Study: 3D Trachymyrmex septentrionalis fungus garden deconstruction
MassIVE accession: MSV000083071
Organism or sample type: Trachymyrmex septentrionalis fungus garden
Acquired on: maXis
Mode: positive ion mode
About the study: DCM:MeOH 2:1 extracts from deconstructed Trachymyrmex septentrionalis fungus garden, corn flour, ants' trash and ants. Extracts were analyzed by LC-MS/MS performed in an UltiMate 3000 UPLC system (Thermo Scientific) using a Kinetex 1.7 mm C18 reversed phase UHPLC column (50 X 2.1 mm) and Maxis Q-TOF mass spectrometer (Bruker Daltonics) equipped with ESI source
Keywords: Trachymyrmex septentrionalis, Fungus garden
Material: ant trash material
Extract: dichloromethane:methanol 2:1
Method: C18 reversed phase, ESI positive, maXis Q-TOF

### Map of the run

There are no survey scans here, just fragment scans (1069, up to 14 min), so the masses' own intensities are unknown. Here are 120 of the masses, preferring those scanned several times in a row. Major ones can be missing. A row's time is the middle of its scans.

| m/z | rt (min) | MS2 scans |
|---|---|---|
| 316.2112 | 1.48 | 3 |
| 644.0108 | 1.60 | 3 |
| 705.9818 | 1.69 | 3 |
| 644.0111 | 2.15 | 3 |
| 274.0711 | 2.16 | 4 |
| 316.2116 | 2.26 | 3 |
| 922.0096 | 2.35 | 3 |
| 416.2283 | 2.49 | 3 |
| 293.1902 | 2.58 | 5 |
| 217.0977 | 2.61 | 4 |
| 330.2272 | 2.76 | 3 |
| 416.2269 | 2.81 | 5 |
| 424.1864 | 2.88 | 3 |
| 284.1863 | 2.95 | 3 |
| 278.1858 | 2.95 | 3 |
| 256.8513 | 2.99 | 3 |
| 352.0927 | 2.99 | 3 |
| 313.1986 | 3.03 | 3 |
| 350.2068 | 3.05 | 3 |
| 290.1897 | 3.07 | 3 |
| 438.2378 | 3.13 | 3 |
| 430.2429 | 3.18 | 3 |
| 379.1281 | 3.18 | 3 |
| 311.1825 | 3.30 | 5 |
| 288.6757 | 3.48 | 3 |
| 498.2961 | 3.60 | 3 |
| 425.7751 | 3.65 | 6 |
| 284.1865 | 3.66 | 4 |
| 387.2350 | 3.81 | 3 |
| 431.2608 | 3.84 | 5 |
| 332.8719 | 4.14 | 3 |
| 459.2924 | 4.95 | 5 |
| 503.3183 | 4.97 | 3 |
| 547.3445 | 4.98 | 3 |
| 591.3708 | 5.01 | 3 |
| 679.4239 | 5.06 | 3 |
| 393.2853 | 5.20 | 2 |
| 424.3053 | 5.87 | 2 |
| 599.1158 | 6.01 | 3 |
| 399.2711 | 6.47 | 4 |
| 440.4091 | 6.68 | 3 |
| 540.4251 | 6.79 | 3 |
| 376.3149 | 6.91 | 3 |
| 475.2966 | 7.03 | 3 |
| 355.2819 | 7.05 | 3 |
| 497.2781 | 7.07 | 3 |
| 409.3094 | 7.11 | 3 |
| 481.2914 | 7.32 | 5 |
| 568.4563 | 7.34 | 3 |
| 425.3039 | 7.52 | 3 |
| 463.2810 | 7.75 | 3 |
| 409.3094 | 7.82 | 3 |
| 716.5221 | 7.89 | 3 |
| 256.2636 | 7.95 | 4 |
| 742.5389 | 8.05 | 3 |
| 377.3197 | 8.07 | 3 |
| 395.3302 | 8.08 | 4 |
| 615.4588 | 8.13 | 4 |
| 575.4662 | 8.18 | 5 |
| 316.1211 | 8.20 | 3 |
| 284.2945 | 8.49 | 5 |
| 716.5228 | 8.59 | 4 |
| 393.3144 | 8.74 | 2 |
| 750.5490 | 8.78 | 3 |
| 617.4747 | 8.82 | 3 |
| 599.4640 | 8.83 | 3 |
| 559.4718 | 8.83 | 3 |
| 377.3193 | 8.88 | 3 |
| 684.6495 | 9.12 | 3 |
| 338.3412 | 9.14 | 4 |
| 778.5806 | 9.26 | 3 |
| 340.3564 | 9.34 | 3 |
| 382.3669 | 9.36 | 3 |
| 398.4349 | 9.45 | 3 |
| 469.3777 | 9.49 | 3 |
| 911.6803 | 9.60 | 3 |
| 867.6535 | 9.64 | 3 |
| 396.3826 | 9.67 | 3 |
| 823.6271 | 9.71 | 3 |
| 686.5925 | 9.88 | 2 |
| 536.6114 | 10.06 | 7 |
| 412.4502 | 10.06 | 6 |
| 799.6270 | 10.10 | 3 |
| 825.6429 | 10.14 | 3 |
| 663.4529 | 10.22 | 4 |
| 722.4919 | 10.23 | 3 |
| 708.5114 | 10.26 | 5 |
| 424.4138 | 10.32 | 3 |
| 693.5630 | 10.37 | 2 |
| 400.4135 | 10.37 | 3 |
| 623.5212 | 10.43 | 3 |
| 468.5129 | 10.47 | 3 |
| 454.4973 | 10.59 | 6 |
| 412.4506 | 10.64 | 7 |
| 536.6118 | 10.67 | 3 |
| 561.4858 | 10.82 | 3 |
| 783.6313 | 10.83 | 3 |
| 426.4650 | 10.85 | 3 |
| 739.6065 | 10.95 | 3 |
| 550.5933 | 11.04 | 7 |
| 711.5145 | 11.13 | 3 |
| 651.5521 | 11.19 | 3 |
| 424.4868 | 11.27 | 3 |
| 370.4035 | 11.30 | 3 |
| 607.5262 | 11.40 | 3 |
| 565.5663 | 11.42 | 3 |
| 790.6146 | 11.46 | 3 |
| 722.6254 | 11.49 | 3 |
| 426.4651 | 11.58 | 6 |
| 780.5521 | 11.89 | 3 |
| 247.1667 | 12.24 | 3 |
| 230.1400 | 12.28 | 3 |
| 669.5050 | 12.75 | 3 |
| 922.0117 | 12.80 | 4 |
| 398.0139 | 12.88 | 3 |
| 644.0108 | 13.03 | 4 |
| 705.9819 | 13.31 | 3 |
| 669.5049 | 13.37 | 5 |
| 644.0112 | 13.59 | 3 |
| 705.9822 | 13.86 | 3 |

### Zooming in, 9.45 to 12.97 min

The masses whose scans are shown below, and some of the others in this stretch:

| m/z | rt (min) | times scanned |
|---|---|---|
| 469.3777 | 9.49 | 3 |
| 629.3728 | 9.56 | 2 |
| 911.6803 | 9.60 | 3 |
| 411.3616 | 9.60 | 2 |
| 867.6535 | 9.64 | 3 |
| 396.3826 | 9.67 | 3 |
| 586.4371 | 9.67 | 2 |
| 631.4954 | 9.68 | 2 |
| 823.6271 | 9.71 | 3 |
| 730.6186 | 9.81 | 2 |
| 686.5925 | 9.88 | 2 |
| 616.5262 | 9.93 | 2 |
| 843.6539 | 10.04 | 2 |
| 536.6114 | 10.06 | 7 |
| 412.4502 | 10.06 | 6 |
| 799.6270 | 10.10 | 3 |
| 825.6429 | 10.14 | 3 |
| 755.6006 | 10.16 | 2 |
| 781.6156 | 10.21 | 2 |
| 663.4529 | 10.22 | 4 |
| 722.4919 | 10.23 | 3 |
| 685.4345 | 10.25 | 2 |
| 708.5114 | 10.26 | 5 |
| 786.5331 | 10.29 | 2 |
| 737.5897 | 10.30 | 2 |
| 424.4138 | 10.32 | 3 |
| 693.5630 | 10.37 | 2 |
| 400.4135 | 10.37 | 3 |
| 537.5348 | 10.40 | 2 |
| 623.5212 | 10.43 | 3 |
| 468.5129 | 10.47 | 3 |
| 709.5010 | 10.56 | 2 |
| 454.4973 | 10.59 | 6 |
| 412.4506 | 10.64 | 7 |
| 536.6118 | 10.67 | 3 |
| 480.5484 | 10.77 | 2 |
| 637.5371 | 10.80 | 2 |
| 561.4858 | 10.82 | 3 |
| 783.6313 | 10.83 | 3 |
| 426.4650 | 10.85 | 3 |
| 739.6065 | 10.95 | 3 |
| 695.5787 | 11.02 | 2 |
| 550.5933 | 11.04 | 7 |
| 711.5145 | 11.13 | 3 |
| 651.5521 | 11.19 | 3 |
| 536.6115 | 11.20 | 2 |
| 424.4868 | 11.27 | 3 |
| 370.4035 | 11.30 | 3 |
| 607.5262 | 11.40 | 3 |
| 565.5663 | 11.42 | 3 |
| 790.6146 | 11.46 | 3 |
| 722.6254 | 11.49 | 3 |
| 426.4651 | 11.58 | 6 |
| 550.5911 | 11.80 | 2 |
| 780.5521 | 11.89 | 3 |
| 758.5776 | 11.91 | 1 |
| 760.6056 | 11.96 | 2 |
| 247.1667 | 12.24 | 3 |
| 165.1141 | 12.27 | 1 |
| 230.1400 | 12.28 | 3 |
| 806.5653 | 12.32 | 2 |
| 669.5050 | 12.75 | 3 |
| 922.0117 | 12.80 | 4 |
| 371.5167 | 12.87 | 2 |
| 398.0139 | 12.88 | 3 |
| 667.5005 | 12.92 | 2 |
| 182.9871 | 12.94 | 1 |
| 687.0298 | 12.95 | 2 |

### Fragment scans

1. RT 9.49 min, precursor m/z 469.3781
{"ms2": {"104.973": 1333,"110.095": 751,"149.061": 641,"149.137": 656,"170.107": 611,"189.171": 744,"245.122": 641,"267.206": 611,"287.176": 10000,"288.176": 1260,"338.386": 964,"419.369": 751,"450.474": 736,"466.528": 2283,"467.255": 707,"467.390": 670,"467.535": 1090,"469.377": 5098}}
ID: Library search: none. Formula candidates: C30H49N2O2+, score 0.11.

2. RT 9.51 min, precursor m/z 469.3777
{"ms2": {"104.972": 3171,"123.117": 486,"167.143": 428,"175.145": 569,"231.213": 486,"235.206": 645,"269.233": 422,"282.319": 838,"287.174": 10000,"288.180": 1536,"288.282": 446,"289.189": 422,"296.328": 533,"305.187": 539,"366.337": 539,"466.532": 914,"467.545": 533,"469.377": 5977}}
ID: [M+Na]+ of C26H55O3P; a weak lead is ditridecyl hydrogen phosphite, CCCCCCCCCCCCCOP(O)OCCCCCCCCCCCCC or something close to it. Confidence 0.68.
Assigned peaks:
123.117 = C9H15+
287.174 = C13H29NaO3P+
289.189 = C13H31NaO3P+
469.377 = C26H55NaO3P+ precursor

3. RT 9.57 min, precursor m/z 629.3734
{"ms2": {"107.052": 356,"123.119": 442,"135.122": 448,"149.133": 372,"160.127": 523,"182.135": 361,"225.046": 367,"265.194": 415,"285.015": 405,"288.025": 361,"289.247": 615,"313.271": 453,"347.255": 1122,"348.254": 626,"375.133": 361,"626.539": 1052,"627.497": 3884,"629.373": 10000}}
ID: Best ion formula, uncertain: C38H55NaO4P+. Another ion of the same compound would help confirm this.

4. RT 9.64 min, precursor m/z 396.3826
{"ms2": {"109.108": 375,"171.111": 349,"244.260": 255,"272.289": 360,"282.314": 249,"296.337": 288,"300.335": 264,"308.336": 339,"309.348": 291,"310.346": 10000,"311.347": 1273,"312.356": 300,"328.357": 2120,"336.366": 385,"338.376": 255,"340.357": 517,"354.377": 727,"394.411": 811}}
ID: Best ion formula, uncertain: C25H50NO2+. This scan alone may not settle the call. Confidence 0.88.
Assigned peaks:
310.346 = C21H44N+
328.357 = C21H46NO+
340.357 = C22H46NO+

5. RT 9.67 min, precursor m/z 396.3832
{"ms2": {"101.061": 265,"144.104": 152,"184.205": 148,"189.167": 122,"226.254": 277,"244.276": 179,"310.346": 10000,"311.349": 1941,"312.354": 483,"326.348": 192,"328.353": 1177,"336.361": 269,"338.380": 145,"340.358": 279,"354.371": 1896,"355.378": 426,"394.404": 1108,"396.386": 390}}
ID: Best ion formula, uncertain: C25H50NO2+. This scan alone may not settle the call. Confidence 0.88.
Assigned peaks:
310.346 = C21H44N+
354.371 = C23H48NO+
396.386 = C25H50NO2+ precursor

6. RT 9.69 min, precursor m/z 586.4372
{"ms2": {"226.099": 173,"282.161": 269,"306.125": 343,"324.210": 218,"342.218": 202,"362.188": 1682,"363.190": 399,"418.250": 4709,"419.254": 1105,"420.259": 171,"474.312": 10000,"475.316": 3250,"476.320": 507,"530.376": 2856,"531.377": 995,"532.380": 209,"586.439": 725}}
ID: C36H61NO3P+; most likely C36H60NO3P as [M+H]+. No structure assigned. Confidence 0.83. Likely class: Benzene and substituted derivatives.
Assigned peaks:
362.188 = C20H29NO3P+
418.250 = C24H37NO3P+
474.312 = C28H45NO3P+
530.376 = C32H53NO3P+
586.439 = C36H61NO3P+ precursor
Structure candidates for C36H60NO3P [M+H]+, most likely first:
CCCCN(CCCC)P(=O)(Oc1ccc(C(C)(C)C)cc1C(C)(C)C)Oc1ccc(C(C)(C)C)cc1C(C)(C)C (in silico): 0.11
CC(C)(C)c1cc(C(C)(C)C)c(OP(N)(=O)Oc2c(C(C)(C)C)cc(C(C)(C)C)cc2C(C)(C)C)c(C(C)(C)C)c1 (in silico): 0.03
other: 0.86

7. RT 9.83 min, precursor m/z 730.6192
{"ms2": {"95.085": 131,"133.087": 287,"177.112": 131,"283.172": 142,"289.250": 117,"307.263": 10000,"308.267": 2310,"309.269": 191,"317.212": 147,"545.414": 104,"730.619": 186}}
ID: Best ion formula, uncertain: C42H84NO8+. Confidence 0.60.
Assigned peaks:
307.263 = C20H35O2+
730.619 = C42H84NO8+ precursor
Structure candidates for C42H80O8 [M+NH4]+, most likely first:
CCCCCC=CCC=CCCCCCCCC(=O)OCCOCCOCCOCCOCCOCCOCCCCCCCCCCCC (in silico): 0.21
other: 0.79

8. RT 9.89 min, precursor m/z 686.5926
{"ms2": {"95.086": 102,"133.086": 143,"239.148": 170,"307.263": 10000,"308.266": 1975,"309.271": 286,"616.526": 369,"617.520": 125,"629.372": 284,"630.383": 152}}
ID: Best ion formula, uncertain: C40H80NO7+. Confidence 0.60.
Assigned peaks:
307.263 = C20H35O2+
Structure candidates for C40H76O7 [M+NH4]+, most likely first:
CCCCCC=CCC=CCCCCCCCC(=O)OCCOCCOCCOCCOCCOCCCCCCCCCCCC (in silico): 0.19
other: 0.81

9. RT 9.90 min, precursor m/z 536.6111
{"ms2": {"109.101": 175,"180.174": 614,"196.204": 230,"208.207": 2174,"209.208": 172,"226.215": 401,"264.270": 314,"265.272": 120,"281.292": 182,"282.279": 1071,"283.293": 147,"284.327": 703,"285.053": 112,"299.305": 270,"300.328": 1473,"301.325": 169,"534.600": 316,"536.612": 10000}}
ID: Best ion formula, uncertain: C37H78N+.

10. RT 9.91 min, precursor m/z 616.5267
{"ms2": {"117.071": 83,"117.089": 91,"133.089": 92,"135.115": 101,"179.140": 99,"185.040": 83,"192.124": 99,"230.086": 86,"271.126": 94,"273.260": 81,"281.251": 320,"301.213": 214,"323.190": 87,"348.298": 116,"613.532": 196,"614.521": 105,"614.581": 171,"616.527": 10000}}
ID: Best ion formula, uncertain: C37H71NNaO4+. Another ion of the same compound would help confirm this.

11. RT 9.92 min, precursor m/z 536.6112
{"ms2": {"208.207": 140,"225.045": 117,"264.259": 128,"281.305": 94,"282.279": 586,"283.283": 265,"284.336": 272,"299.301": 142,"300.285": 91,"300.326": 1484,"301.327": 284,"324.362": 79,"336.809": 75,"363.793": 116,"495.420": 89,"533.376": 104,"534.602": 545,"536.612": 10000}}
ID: Best ion formula, uncertain: C37H78N+.

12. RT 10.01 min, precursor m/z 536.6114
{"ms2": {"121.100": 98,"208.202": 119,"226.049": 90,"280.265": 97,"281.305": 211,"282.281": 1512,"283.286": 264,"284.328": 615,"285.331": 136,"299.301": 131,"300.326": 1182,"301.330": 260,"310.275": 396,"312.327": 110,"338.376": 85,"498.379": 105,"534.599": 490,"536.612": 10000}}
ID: Best ion formula, uncertain: C37H78N+.

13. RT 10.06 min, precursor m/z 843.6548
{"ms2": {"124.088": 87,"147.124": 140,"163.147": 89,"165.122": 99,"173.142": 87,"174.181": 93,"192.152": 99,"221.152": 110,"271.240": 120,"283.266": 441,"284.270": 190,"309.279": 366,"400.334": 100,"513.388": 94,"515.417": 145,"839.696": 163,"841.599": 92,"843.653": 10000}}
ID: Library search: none. No formula scored well. Fragments with one fitting formula: 165.122 C6H17N2O3+, 147.124 C5H15N4O+.

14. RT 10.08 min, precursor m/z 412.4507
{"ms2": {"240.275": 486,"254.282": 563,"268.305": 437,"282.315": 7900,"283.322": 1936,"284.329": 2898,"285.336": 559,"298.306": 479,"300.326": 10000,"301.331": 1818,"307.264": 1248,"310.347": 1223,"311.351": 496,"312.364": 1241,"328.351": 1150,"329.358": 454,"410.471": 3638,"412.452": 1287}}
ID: Best ion formula, uncertain: C27H58NO+. This scan alone may not settle the call. Confidence 0.76.
Assigned peaks:
282.315 = C19H40N+
300.326 = C19H42NO+
310.347 = C21H44N+
312.364 = C21H46N+
412.452 = C27H58NO+ precursor

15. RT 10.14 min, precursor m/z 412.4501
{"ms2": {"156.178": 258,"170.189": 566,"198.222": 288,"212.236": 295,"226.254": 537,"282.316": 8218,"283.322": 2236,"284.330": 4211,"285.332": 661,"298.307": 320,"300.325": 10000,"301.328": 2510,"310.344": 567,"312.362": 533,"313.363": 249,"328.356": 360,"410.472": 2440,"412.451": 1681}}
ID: Best ion formula, uncertain: C27H58NO+. Confidence 0.74.
Assigned peaks:
170.189 = C11H24N+
226.254 = C15H32N+
282.316 = C19H40N+
284.330 = C19H42N+
300.325 = C19H42NO+
312.362 = C21H46N+
412.451 = C27H58NO+ precursor

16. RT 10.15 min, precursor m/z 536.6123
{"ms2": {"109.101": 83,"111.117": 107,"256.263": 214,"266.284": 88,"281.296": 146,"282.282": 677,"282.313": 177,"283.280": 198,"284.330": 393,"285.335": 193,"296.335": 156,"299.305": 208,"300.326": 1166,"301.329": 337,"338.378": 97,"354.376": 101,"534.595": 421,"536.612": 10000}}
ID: Best ion formula, uncertain: C37H78N+.

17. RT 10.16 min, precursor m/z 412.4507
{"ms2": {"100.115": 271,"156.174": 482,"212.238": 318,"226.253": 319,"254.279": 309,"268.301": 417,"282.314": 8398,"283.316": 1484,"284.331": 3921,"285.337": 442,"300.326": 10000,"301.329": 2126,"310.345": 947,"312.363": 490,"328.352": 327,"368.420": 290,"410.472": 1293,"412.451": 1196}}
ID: Best ion formula, uncertain: C27H58NO+. Confidence 0.74.
Assigned peaks:
156.174 = C10H22N+
268.301 = C18H38N+
282.314 = C19H40N+
284.331 = C19H42N+
300.326 = C19H42NO+
310.345 = C21H44N+
312.363 = C21H46N+
412.451 = C27H58NO+ precursor

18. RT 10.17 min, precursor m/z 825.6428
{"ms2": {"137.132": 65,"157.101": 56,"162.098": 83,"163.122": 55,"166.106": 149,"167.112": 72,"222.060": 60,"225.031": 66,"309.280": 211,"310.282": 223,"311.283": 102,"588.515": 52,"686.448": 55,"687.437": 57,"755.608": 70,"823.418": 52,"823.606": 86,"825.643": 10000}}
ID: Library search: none. No formula scored well. Fragments with one fitting formula: 157.101 C12H13+, 137.132 C10H17+.

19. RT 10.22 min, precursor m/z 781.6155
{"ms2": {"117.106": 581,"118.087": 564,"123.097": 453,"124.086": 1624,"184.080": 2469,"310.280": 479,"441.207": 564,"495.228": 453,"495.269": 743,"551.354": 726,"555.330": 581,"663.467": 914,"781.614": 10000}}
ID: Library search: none. No formula scored well. Fragments with one fitting formula: 124.086 C6H10N3+, 118.087 C5H12NO2+.

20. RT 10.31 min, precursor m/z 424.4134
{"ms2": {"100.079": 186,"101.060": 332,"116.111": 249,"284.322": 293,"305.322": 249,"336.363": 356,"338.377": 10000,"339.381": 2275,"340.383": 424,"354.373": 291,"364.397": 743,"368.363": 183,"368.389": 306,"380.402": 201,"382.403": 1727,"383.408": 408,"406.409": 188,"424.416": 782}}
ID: Best ion formula, uncertain: C27H54NO2+. Confidence 0.76.
Assigned peaks:
338.377 = C23H48N+
382.403 = C25H52NO+
424.416 = C27H54NO2+ precursor

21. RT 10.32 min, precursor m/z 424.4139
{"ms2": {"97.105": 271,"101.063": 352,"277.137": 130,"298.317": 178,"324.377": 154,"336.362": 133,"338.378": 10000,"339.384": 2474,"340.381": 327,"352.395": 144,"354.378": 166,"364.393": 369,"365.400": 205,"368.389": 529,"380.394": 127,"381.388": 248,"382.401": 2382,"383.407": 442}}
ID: Best ion formula, uncertain: C27H54NO2+. Confidence 0.76.
Assigned peaks:
338.378 = C23H48N+
368.389 = C24H50NO+

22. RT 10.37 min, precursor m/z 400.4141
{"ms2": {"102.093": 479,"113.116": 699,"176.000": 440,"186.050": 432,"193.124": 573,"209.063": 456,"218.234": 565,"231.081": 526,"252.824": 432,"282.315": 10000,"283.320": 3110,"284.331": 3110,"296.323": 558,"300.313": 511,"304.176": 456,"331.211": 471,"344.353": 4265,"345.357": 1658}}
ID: Best ion formula, uncertain: C25H54NO2+. This scan alone may not settle the call. Confidence 0.77.
Assigned peaks:
282.315 = C19H40N+
284.331 = C19H42N+
344.353 = C21H46NO2+

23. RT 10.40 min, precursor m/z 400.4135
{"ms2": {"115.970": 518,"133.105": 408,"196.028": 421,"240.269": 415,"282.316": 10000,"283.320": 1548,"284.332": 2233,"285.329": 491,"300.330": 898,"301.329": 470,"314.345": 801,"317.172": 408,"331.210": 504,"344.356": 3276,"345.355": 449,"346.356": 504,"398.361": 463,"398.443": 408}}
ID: Best ion formula, uncertain: C25H54NO2+. This scan alone may not settle the call. Confidence 0.77.
Assigned peaks:
240.269 = C16H34N+
282.316 = C19H40N+
284.332 = C19H42N+

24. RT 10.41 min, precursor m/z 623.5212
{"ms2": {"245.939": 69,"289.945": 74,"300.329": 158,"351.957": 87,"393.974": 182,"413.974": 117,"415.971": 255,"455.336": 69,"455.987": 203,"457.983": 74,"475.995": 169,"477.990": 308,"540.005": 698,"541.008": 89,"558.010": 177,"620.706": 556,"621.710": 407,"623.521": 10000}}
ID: Likely inorganic or metal-containing ion. Confidence 0.80.

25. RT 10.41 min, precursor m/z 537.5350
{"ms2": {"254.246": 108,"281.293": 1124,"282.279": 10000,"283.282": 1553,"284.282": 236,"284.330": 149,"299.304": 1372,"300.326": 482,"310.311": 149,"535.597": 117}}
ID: [M+H]+ of C34H68N2O2; a weak lead is N-[2-(hexadecanoylamino)ethyl]hexadecanamide, CCCCCCCCCCCCCCCC(=O)NCCNC(=O)CCCCCCCCCCCCCCC or something close to it. Confidence 0.68. Likely class: Fatty Acyls.
Assigned peaks:
281.293 = C18H37N2+
282.279 = C18H36NO+
299.304 = C18H39N2O+
300.326 = C19H42NO+

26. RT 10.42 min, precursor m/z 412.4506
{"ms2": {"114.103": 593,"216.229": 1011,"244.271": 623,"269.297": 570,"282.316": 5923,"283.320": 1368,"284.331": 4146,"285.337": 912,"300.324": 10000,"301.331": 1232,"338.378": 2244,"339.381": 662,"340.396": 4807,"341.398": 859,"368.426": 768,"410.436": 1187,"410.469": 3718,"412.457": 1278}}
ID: Best ion formula, uncertain: C27H58NO+. This scan alone may not settle the call. Confidence 0.73.
Assigned peaks:
282.316 = C19H40N+
284.331 = C19H42N+
300.324 = C19H42NO+
338.378 = C23H48N+
340.396 = C23H50N+
368.426 = C25H54N+

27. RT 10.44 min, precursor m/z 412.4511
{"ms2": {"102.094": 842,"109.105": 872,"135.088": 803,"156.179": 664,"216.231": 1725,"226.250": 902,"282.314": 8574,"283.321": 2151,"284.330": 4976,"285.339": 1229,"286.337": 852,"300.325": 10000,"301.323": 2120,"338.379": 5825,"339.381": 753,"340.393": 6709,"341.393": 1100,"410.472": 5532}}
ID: Best ion formula, uncertain: C27H58NO+. This scan alone may not settle the call. Confidence 0.73.
Assigned peaks:
216.231 = C13H30NO+
282.314 = C19H40N+
284.330 = C19H42N+
300.325 = C19H42NO+
338.379 = C23H48N+
340.393 = C23H50N+

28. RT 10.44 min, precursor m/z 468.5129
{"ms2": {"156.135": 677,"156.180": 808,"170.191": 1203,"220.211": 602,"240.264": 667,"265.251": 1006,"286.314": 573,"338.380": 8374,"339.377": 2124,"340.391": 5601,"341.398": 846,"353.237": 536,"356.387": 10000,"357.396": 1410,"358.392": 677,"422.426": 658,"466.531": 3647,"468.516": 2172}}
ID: Best ion formula, uncertain: C31H66NO+. Confidence 0.52.
Assigned peaks:
170.191 = C11H24N+
338.380 = C23H48N+
356.387 = C23H50NO+
468.516 = C31H66NO+ precursor

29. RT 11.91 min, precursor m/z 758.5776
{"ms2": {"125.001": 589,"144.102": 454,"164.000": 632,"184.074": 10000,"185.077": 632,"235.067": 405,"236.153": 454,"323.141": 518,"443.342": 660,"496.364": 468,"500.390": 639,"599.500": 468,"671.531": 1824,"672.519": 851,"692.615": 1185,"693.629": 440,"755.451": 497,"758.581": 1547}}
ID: Best ion formula, uncertain: C41H81N3O7P+. Confidence 0.53.
Assigned peaks:
125.001 = C2H6O4P+
144.102 = C7H14NO2+
184.074 = C5H15NO4P+
443.342 = C24H48N2O3P+
758.581 = C41H81N3O7P+ precursor

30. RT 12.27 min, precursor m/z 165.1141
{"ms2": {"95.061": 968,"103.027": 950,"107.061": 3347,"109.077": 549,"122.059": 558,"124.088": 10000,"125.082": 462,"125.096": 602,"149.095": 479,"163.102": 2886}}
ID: Ion formula C8H13N4+; adduct and structure open. Confidence 1.00.
Assigned peaks:
95.061 = C5H7N2+
107.061 = C6H7N2+
109.077 = C6H9N2+
124.088 = C6H10N3+
125.082 = C5H9N4+

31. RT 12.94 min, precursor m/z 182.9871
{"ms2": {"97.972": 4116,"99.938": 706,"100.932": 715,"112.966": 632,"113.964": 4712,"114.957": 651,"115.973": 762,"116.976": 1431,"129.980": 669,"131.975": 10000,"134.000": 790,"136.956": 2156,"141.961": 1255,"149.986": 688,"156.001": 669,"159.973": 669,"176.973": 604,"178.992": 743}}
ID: Likely inorganic or metal-containing ion. Confidence 0.80.

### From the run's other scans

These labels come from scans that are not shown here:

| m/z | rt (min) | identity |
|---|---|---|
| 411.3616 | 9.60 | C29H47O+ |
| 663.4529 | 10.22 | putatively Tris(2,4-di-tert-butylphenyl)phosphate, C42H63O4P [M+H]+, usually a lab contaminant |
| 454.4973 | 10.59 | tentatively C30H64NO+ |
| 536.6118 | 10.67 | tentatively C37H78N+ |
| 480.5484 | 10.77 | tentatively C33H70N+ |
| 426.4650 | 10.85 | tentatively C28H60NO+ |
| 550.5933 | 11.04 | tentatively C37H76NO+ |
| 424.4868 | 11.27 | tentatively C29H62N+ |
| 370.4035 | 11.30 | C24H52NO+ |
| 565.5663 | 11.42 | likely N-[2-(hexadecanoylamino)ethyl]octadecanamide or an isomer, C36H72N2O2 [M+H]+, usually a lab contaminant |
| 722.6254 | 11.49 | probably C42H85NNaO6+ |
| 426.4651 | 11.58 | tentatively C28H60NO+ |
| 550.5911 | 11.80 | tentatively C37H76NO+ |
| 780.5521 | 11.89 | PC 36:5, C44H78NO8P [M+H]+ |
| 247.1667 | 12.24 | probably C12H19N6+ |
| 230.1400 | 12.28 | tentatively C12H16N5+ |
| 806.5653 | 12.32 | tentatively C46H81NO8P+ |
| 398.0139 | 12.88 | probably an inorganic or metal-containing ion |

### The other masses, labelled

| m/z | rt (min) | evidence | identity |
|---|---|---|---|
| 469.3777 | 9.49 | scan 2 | tentatively ditridecyl hydrogen phosphite or an isomer, C26H55O3P [M+Na]+, usually a lab contaminant |
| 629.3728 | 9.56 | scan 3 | tentatively C38H55NaO4P+ |
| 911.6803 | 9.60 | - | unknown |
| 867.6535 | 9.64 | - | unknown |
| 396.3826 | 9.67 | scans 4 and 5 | tentatively C25H50NO2+ |
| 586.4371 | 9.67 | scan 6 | probably C36H60NO3P [M+H]+ |
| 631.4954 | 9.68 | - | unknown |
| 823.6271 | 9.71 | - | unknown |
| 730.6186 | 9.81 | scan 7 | tentatively C42H84NO8+ |
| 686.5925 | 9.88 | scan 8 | tentatively C40H80NO7+ |
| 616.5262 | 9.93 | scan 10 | tentatively C37H71NNaO4+ |
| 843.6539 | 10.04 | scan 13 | unknown |
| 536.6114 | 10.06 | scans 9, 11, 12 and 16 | tentatively C37H78N+ |
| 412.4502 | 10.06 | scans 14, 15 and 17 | tentatively C27H58NO+ |
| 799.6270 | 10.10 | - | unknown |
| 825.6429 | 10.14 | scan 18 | unknown |
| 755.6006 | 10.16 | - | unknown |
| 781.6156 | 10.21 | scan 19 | unknown |
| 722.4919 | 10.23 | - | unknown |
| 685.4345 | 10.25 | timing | probably [M+Na]+ of the molecule that gives 663.4529 (putatively Tris(2,4-di-tert-butylphenyl)phosphate), usually a lab contaminant |
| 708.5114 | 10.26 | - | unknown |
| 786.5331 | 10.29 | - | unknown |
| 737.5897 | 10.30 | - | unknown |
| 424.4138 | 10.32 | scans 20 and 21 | tentatively C27H54NO2+ |
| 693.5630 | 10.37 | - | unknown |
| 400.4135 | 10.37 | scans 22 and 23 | tentatively C25H54NO2+ |
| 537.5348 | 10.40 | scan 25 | tentatively N-[2-(hexadecanoylamino)ethyl]hexadecanamide or an isomer, C34H68N2O2 [M+H]+, usually a lab contaminant |
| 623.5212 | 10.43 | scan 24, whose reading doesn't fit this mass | unknown |
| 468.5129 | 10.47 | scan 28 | tentatively C31H66NO+ |
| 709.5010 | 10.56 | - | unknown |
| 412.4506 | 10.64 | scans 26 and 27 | tentatively C27H58NO+ |
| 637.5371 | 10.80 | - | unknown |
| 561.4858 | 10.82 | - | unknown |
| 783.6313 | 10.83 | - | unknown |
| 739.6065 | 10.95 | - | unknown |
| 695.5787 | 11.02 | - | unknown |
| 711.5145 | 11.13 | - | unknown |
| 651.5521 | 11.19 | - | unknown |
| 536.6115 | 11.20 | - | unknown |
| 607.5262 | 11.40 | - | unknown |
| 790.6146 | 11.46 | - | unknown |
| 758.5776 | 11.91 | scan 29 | tentatively C41H81N3O7P+ |
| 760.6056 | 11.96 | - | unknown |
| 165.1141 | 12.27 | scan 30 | C8H13N4+ |
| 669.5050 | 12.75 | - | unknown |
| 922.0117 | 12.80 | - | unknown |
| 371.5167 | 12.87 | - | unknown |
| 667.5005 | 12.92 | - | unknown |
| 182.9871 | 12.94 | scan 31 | probably an inorganic or metal-containing ion |
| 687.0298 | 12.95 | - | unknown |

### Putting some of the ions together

- At 10.22 min, 2 masses probably come from one molecule, putatively Tris(2,4-di-tert-butylphenyl)phosphate (C42H63O4P), usually a lab contaminant: 663.4529 [M+H]+ and 685.4345 [M+Na]+.